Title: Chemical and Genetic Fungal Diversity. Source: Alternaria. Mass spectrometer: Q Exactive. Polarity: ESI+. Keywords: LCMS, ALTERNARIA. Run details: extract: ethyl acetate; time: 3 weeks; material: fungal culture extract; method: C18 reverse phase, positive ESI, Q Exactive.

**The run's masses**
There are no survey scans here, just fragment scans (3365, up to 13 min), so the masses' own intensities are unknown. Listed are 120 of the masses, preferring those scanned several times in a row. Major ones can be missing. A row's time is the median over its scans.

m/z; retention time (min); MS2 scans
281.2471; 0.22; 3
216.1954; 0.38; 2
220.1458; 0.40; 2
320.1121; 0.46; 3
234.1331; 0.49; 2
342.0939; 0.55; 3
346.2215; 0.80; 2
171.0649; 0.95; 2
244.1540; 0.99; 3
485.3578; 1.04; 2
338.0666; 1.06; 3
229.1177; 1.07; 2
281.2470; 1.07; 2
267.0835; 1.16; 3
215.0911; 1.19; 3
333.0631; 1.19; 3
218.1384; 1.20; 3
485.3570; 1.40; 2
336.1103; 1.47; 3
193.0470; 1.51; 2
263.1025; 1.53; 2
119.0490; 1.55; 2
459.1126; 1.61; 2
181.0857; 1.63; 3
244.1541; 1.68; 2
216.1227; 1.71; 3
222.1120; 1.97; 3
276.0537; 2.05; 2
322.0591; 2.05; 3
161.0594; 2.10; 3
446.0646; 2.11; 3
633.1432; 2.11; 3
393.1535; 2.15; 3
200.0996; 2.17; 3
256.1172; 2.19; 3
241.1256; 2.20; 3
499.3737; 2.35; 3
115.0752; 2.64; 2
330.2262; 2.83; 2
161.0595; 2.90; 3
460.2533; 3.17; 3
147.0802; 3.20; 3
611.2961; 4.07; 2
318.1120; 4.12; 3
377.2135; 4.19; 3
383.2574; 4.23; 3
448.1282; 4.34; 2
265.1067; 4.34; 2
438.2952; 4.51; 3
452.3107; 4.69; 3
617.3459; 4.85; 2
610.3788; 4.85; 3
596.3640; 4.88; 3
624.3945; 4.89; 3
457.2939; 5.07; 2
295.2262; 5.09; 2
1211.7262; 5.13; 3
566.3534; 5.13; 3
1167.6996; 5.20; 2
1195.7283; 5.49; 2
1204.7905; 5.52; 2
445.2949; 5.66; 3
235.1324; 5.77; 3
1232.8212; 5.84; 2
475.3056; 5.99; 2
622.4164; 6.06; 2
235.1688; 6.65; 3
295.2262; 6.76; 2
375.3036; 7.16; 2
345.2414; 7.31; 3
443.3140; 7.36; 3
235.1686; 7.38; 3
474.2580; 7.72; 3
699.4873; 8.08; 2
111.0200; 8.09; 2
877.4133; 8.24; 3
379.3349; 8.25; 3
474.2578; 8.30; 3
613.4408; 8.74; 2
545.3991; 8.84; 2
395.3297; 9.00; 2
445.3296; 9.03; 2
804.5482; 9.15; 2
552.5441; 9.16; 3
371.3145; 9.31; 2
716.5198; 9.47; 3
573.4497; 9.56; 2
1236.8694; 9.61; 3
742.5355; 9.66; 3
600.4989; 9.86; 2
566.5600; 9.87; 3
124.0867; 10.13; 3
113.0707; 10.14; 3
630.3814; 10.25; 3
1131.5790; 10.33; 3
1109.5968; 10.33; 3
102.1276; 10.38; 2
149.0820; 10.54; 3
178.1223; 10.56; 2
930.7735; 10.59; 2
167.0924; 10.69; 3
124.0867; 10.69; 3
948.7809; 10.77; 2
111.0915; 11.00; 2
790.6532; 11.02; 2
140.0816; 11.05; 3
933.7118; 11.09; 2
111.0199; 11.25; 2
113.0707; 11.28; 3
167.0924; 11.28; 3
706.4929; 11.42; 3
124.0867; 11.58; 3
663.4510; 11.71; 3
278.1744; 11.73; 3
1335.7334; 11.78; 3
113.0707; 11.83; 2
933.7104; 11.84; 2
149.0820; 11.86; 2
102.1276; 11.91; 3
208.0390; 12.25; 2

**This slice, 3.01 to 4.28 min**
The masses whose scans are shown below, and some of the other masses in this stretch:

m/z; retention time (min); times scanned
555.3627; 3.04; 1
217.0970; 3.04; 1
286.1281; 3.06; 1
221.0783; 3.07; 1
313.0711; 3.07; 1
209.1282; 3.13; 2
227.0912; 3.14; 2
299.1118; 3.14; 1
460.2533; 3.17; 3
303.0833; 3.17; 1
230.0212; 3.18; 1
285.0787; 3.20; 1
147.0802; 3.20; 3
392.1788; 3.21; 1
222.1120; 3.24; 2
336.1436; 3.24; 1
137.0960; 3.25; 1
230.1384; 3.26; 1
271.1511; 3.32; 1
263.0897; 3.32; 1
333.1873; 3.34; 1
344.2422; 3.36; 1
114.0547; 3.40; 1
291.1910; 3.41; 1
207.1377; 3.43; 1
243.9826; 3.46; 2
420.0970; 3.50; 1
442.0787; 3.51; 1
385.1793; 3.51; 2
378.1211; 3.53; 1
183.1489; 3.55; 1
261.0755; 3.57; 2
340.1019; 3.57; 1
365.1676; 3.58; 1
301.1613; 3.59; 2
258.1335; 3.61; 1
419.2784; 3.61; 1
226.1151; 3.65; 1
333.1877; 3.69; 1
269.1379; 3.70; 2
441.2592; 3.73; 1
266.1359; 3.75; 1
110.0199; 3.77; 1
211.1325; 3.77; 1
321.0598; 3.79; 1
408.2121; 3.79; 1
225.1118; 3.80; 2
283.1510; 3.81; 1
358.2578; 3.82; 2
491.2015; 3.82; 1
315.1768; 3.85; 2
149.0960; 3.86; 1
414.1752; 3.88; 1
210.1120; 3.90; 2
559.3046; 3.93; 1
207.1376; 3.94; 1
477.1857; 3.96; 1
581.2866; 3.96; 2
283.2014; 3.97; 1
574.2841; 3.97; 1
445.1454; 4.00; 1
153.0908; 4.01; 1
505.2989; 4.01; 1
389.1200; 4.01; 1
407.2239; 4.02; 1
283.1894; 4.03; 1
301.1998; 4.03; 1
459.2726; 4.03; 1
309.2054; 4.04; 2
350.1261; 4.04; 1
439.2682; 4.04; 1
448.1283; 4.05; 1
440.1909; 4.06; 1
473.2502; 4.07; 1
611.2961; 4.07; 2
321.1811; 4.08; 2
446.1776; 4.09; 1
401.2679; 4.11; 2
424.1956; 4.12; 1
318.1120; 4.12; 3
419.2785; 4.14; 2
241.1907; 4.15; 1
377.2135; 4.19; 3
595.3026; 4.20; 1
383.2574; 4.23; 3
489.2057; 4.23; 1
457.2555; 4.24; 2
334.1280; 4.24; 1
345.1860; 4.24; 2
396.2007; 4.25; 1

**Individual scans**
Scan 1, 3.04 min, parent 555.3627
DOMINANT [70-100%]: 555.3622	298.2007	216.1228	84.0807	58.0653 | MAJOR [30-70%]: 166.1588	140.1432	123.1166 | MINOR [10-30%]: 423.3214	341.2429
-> Likely formula C29H50N2O8 ([M+H]+, ion C29H51N2O8+).
Fragment ions: 58.0653 = C3H8N+; 84.0807 = C5H10N+; 123.1166 = C9H15+; 140.1432 = C9H18N+; 166.1588 = C11H20N+; 216.1228 = C10H18NO4+; 298.2007 = C16H28NO4+; 341.2429 = C18H33N2O4+; 423.3214 = C24H43N2O4+; 555.3622 = C29H51N2O8+ precursor

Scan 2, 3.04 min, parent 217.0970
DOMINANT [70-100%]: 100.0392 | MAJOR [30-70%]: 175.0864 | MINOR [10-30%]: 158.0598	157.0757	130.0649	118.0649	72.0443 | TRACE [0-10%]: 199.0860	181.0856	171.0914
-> [M+H]+ of C12H12N2O2; best candidate, uncertain: N-Acetyl-beta-oxotryptamine, CC(=O)NCC(=O)c1c[nH]c2ccccc12.
Possible structures for C12H12N2O2 [M+H]+ (probability): N-Acetyl-beta-oxotryptamine, CC(=O)NCC(=O)c1c[nH]c2ccccc12 0.69; N-[(1S)-1-(1H-indol-3-yl)-2-oxoethyl]acetamide, CC(=O)NC(C=O)c1c[nH]c2ccccc12 0.04; something else 0.27
Fragment ions: 72.0443 = C3H6NO+; 100.0392 = C4H6NO2+; 118.0649 = C8H8N+ loss of C4H5NO2; 130.0649 = C9H8N+ loss of C3H5NO2; 157.0757 = C10H9N2+ loss of C2H4O2; 158.0598 = C10H8NO+ loss of C2H5NO; 171.0914 = C11H11N2+ loss of CH2O2; 175.0864 = C10H11N2O+ loss of C2H2O; 199.0860 = C12H11N2O+ loss of H2O

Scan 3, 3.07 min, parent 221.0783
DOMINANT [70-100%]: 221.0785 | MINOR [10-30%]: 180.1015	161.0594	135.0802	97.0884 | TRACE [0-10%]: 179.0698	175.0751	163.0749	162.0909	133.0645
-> Low-mass fragments fit 135.0802 C9H11O+.

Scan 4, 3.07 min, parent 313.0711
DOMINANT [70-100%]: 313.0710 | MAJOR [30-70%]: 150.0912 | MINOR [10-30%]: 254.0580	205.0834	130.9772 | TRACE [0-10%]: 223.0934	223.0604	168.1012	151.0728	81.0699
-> Likely formula C12H18O6S ([M+Na]+, ion C12H18NaO6S+). A better scan would help confirm this.
Fragment ions: 81.0699 = C6H9+; 130.9772 = C2H4NaO3S+; 151.0728 = C7H12NaO2+; 205.0834 = C10H14NaO3+; 223.0604 = C11H11O5+; 223.0934 = C10H16NaO4+ loss of C2H2O2S; 313.0710 = C12H18NaO6S+ precursor

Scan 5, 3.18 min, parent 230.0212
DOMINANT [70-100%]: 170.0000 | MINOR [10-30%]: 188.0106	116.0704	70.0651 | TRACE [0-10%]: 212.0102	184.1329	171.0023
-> Likely formula C9H8ClNO4 ([M+H]+, ion C9H9ClNO4+).
Fragment ions: 170.0000 = C7H5ClNO2+ loss of C2H4O2; 188.0106 = C7H7ClNO3+ loss of C2H2O; 212.0102 = C9H7ClNO3+ loss of H2O

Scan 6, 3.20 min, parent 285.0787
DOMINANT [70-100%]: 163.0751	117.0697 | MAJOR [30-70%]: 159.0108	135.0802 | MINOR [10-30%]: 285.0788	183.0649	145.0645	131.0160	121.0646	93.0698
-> Composition C13H17O5S+; not identified further.
Fragment ions: 93.0698 = C7H9+; 117.0697 = C9H9+; 121.0646 = C8H9O+; 131.0160 = C5H7O2S+; 135.0802 = C9H11O+; 145.0645 = C10H9O+; 159.0108 = C6H7O3S+; 163.0751 = C10H11O2+; 183.0649 = C9H11O4+; 285.0788 = C13H17O5S+ precursor

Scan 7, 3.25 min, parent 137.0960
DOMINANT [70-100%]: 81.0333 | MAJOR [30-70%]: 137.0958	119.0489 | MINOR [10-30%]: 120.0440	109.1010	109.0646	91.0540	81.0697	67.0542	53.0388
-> Composition C9H13O+; not identified further.
Fragment ions: 53.0388 = C4H5+ loss of C5H8O; 67.0542 = C5H7+ loss of C4H6O; 81.0333 = C5H5O+ loss of C4H8; 81.0697 = C6H9+ loss of C3H4O; 91.0540 = C7H7+ loss of C2H6O; 109.0646 = C7H9O+ loss of C2H4; 109.1010 = C8H13+ loss of CO; 137.0958 = C9H13O+ precursor

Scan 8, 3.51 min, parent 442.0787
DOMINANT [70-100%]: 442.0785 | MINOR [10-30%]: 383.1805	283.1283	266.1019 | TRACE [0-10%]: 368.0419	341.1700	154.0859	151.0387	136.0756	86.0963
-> Low-mass fragments fit 154.0859 C8H12NO2+, 136.0756 C8H10NO+, 86.0963 C5H12N+. Often a marker: 136.0756 (tyrosine immonium), 86.0963 (leucine or isoleucine immonium); isomers are possible.

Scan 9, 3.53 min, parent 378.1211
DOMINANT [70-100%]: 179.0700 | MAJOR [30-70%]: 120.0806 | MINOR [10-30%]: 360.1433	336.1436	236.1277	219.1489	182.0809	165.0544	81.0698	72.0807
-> Best ion formula, uncertain: C18H21ClN3O4+.
Fragment ions: 72.0807 = C4H10N+; 81.0698 = C6H9+; 120.0806 = C8H10N+; 165.0544 = C9H9O3+; 179.0700 = C10H11O3+; 182.0809 = C9H12NO3+; 219.1489 = C13H19N2O+; 236.1277 = C13H18NO3+

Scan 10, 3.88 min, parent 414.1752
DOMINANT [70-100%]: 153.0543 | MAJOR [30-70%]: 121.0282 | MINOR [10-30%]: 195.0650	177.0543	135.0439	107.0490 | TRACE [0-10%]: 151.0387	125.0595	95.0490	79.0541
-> Likely formula C19H24O9 ([M+NH4]+, ion C19H28NO9+).
Fragment ions: 79.0541 = C6H7+; 95.0490 = C6H7O+; 107.0490 = C7H7O+; 121.0282 = C7H5O2+; 125.0595 = C7H9O2+; 135.0439 = C8H7O2+; 151.0387 = C8H7O3+; 153.0543 = C8H9O3+; 177.0543 = C10H9O3+; 195.0650 = C10H11O4+

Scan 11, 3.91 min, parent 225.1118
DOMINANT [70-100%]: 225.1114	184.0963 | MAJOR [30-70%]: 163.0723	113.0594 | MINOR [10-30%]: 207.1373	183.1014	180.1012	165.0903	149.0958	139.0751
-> Composition C12H17O4+; not identified further.
Fragment ions: 113.0594 = C6H9O2+; 139.0751 = C8H11O2+ loss of C4H6O2; 149.0958 = C10H13O+ loss of C2H4O3; 165.0903 = C10H13O2+ loss of C2H4O2; 183.1014 = C10H15O3+ loss of C2H2O; 225.1114 = C12H17O4+ precursor

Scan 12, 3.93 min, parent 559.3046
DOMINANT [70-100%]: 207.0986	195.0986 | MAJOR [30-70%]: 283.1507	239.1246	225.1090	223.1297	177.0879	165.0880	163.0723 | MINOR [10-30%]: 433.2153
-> Unassigned.

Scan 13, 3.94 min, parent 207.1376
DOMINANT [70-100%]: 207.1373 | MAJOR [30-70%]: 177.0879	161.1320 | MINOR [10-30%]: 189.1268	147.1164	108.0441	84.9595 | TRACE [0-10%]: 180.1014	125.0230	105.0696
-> Mass differences fit H2O to 189.1268, CH2O2 to 161.1320, C2H4O2 to 147.1164. Low-mass fragments fit 161.1320 C12H17+, 147.1164 C11H15+, 105.0696 C8H9+.

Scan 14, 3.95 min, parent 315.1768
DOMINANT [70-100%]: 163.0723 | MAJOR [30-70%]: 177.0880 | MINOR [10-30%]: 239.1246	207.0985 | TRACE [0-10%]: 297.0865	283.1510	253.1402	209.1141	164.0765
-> Best ion formula, uncertain: C12H23N6O4+. This ion alone may not settle the call.
Fragment ions: 163.0723 = C6H7N6+; 209.1141 = C8H13N6O+; 239.1246 = C9H15N6O2+ loss of C3H8O2

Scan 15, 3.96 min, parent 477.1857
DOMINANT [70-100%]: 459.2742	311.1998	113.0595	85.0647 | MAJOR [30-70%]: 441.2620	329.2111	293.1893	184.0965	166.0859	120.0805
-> Low-mass fragments fit 120.0805 C8H10N+, 113.0595 C6H9O2+, 85.0647 C5H9O+. Often a marker: 120.0805 (phenylalanine immonium); isomers are possible.

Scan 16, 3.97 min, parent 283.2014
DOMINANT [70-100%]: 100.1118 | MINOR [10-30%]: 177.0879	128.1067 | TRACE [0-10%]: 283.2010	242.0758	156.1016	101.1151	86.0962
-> Best ion formula, uncertain: C15H27N2O3+. This ion alone may not settle the call.
Fragment ions: 86.0962 = C5H12N+; 100.1118 = C6H14N+; 128.1067 = C7H14NO+; 283.2010 = C15H27N2O3+ precursor

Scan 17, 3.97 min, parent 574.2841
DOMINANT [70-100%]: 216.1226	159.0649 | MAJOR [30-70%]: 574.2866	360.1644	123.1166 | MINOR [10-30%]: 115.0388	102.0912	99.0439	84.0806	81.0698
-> Best ion formula, uncertain: C27H44NO12+.
Fragment ions: 81.0698 = C6H9+; 84.0806 = C5H10N+; 99.0439 = C5H7O2+; 102.0912 = C5H12NO+; 115.0388 = C5H7O3+; 123.1166 = C9H15+; 159.0649 = C7H11O4+; 216.1226 = C10H18NO4+; 360.1644 = C16H26NO8+; 574.2866 = C27H44NO12+ precursor

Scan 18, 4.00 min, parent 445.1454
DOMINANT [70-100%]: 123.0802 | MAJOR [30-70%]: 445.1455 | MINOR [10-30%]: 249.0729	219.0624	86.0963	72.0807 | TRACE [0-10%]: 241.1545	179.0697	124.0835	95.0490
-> Low-mass fragments fit 123.0802 C8H11O+, 86.0963 C5H12N+, 72.0807 C4H10N+.

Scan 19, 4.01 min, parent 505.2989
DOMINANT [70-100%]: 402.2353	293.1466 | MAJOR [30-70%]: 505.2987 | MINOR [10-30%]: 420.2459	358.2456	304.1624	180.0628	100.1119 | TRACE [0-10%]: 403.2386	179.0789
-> Likely formula C24H42N4O6 ([M+Na]+, ion C24H42N4NaO6+).
Possible structures for C24H42N4O6 [M+Na]+ (probability): CCC(C)C(NC(=O)C1CCCN1C(C)=O)C(=O)N(C)C(C(=O)N(C)C(C)C(=O)O)C(C)CC (in silico) 0.13; something else 0.87
Fragment ions: 100.1119 = C6H14N+; 179.0789 = C7H12N2NaO2+; 180.0628 = C7H11NNaO3+; 293.1466 = C13H22N2NaO4+; 304.1624 = C14H23N3NaO3+; 358.2456 = C19H33N3NaO2+; 402.2353 = C20H33N3NaO4+; 420.2459 = C20H35N3NaO5+ loss of C4H7NO; 505.2987 = C24H42N4NaO6+ precursor

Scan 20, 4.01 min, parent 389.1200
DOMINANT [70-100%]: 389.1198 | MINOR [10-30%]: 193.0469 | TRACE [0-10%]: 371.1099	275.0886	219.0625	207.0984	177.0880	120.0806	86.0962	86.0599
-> Mass differences fit H2O to 371.1099. Low-mass fragments fit 120.0806 C8H10N+, 86.0962 C5H12N+, 86.0599 C4H8NO+. Often a marker: 120.0806 (phenylalanine immonium); isomers are possible.

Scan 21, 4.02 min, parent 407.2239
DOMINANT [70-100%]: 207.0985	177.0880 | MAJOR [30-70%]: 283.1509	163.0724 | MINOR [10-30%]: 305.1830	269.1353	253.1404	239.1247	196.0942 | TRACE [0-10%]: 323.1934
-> Likely formula C15H30N6O7 ([M+H]+, ion C15H31N6O7+).
Possible structures for C15H30N6O7 [M+H]+ (probability): COCOCN(COC)c1nc(N(CO)COC)nc(N(COC)COC)n1 0.49; something else 0.51
Fragment ions: 163.0724 = C6H7N6+; 177.0880 = C7H9N6+; 207.0985 = C8H11N6O+

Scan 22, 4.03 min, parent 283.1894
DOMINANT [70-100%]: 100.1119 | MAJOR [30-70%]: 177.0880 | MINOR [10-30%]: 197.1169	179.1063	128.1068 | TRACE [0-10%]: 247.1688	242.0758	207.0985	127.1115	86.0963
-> Composition C16H27O4+; not identified further. A better scan would help confirm this. Some main peaks are unassigned, so the spectrum may be mixed.

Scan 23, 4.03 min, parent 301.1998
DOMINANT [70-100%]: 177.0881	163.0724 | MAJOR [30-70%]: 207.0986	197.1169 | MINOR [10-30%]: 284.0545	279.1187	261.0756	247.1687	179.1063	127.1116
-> Composition C16H29O5+; not identified further. This ion alone may not settle the call. Some main peaks are unassigned, so the spectrum may be mixed.

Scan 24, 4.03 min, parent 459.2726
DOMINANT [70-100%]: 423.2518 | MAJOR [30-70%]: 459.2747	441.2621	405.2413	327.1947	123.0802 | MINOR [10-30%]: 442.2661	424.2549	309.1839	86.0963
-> Mass differences fit H2O to 441.2621, 2 H2O to 423.2518, 3 H2O to 405.2413. Low-mass fragments fit 123.0802 C8H11O+, 86.0963 C5H12N+. Often a marker: 86.0963 (leucine or isoleucine immonium); isomers are possible.

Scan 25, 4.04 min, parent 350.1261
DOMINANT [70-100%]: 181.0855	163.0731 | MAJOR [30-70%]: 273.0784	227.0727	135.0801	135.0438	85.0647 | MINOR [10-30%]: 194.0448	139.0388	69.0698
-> Likely formula C14H20O7S ([M+NH4]+, ion C14H24NO7S+).
Fragment ions: 69.0698 = C5H9+; 85.0647 = C5H9O+; 135.0438 = C8H7O2+; 135.0801 = C9H11O+; 139.0388 = C7H7O3+; 181.0855 = C10H13O3+; 227.0727 = C11H15O3S+; 273.0784 = C12H17O5S+ loss of C2H7NO2

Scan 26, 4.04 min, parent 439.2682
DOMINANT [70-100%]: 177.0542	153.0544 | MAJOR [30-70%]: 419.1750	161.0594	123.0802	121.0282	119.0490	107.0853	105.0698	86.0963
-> Low-mass fragments fit 153.0544 C8H9O3+, 123.0802 C8H11O+, 107.0853 C8H11+, 105.0698 C8H9+, 86.0963 C5H12N+. Often a marker: 86.0963 (leucine or isoleucine immonium); isomers are possible.

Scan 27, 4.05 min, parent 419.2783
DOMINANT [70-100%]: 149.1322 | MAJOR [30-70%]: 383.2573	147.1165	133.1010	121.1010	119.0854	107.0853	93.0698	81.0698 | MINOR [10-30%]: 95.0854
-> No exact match. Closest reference: terpestacin, CC1=CCC2(C)C(=O)C(=O)C(=C(C)CO)C2CCC(C)C(O)CCC(C)=CCC1 ([M+H]+ 403.2843), shifted by +15.9949 (+O). So [M+H]+ of C25H38O5. Treat the relationship as a lead only.
Fragment ions: 81.0698 = C6H9+; 93.0698 = C7H9+; 95.0854 = C7H11+; 107.0853 = C8H11+; 119.0854 = C9H11+; 121.1010 = C9H13+; 133.1010 = C10H13+; 147.1165 = C11H15+; 149.1322 = C11H17+; 383.2573 = C25H35O3+ loss of 2 H2O

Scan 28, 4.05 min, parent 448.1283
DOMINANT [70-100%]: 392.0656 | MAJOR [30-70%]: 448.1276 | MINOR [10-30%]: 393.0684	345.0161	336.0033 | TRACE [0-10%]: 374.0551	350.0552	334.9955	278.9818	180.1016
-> Likely metal adduct ion.

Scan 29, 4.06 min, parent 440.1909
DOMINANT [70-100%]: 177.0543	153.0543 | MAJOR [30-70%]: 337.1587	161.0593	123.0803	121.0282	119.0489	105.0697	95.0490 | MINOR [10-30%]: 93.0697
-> Composition C21H30NO9+; not identified further.
Fragment ions: 93.0697 = C7H9+; 95.0490 = C6H7O+; 105.0697 = C8H9+; 119.0489 = C8H7O+; 121.0282 = C7H5O2+; 123.0803 = C8H11O+; 153.0543 = C8H9O3+; 161.0593 = C10H9O2+; 177.0543 = C10H9O3+

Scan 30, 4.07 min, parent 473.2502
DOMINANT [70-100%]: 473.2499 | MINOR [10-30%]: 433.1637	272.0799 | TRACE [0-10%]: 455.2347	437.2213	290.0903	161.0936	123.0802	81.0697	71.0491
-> Low-mass fragments fit 123.0802 C8H11O+, 81.0697 C6H9+, 71.0491 C4H7O+.

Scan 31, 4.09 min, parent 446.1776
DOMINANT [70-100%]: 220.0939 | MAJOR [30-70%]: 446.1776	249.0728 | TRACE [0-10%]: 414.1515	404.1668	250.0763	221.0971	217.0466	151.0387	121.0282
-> Ranked ion formulas (unconfirmed): C21H29NNaO8+ 0.19.

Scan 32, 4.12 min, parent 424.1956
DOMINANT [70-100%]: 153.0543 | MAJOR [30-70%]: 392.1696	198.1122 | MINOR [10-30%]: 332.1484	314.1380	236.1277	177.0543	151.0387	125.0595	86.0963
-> Composition C21H30NO8+; not identified further.
Fragment ions: 86.0963 = C5H12N+; 125.0595 = C7H9O2+; 151.0387 = C8H7O3+; 153.0543 = C8H9O3+; 177.0543 = C10H9O3+; 198.1122 = C10H16NO3+; 236.1277 = C13H18NO3+; 314.1380 = C18H20NO4+; 332.1484 = C18H22NO5+ loss of C3H8O3; 392.1696 = C20H26NO7+ loss of CH4O

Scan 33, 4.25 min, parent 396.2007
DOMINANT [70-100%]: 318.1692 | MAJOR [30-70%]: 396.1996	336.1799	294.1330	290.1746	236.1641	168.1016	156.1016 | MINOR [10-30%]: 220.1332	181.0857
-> Composition C20H30NO7+; not identified further.
Fragment ions: 156.1016 = C8H14NO2+; 168.1016 = C9H14NO2+; 181.0857 = C10H13O3+; 220.1332 = C13H18NO2+; 236.1641 = C14H22NO2+; 290.1746 = C17H24NO3+; 294.1330 = C15H20NO5+; 318.1692 = C18H24NO4+ loss of C2H6O3; 336.1799 = C18H26NO5+ loss of C2H4O2; 396.1996 = C20H30NO7+ precursor

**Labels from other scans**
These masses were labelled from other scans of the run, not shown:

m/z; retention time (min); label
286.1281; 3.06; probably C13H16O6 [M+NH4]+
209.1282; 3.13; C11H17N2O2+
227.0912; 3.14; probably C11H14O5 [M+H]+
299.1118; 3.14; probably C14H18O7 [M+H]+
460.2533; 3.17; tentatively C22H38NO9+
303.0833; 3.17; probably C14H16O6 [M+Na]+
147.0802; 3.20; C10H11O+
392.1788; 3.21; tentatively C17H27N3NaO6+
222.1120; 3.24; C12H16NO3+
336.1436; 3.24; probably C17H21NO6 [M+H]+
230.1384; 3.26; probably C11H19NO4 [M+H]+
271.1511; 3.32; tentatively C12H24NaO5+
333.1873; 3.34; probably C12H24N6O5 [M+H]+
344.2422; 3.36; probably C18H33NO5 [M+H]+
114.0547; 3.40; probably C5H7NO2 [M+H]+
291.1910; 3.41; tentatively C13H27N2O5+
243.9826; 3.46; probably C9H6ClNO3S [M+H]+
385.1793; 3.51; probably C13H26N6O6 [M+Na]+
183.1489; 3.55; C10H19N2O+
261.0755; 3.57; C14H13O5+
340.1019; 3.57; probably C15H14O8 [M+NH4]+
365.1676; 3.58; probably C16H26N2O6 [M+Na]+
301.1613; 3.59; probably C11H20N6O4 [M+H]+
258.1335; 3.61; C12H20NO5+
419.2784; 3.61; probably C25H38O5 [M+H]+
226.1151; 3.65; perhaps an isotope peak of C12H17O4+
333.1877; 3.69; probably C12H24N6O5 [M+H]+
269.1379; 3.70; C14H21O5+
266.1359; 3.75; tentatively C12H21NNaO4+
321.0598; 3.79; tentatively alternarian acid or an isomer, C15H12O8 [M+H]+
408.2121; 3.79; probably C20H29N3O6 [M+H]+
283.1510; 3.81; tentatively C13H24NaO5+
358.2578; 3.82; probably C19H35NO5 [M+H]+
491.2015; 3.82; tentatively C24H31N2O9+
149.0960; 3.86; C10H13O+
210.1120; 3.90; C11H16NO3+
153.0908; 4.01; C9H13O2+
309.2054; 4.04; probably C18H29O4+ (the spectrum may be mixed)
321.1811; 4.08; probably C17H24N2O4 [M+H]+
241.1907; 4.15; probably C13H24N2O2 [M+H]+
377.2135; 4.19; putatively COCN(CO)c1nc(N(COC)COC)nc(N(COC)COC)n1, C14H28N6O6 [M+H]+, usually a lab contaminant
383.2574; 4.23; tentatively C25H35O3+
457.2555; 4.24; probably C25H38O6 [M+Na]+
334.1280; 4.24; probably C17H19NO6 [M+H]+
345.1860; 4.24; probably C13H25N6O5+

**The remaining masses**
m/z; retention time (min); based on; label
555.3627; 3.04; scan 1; probably C29H50N2O8 [M+H]+
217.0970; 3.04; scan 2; tentatively N-Acetyl-beta-oxotryptamine, C12H12N2O2 [M+H]+
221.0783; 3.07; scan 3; no label
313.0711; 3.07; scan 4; probably C12H18O6S [M+Na]+
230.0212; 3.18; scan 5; probably C9H8ClNO4 [M+H]+
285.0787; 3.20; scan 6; C13H17O5S+
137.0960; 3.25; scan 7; C9H13O+
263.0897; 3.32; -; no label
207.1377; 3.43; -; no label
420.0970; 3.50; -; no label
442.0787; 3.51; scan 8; no label
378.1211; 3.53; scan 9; tentatively C18H21ClN3O4+
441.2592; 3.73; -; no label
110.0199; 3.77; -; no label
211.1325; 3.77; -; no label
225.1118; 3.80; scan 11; C12H17O4+
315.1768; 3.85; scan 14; tentatively C12H23N6O4+
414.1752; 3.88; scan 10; probably C19H24O9 [M+NH4]+
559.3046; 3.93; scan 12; no label
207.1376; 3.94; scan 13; no label
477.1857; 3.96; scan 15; no label
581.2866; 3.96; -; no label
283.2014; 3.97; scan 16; tentatively C15H27N2O3+
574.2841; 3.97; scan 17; tentatively C27H44NO12+
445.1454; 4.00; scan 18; no label
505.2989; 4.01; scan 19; probably C24H42N4O6 [M+Na]+
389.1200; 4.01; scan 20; no label
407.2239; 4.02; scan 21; probably C15H30N6O7 [M+H]+
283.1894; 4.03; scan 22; probably C16H27O4+ (the spectrum may be mixed)
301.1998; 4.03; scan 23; probably C16H29O5+ (the spectrum may be mixed)
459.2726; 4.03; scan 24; no label
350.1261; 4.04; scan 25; probably C14H20O7S [M+NH4]+
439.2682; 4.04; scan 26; no label
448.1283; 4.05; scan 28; probably a metal adduct ion
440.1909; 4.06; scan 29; C21H30NO9+
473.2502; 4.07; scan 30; no label
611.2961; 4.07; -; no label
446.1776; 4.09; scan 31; no label
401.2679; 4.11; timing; probably [M+H-H2O]+ of the molecule that gives 419.2785 (C25H38O5)
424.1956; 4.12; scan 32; C21H30NO8+
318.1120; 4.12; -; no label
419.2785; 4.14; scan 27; probably C25H38O5 [M+H]+
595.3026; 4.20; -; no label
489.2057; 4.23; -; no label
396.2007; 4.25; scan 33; C20H30NO7+

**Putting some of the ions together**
- At 4.14 min, 2 masses probably come from one molecule, C25H38O5: 419.2785 [M+H]+ and 401.2679 [M+H-H2O]+.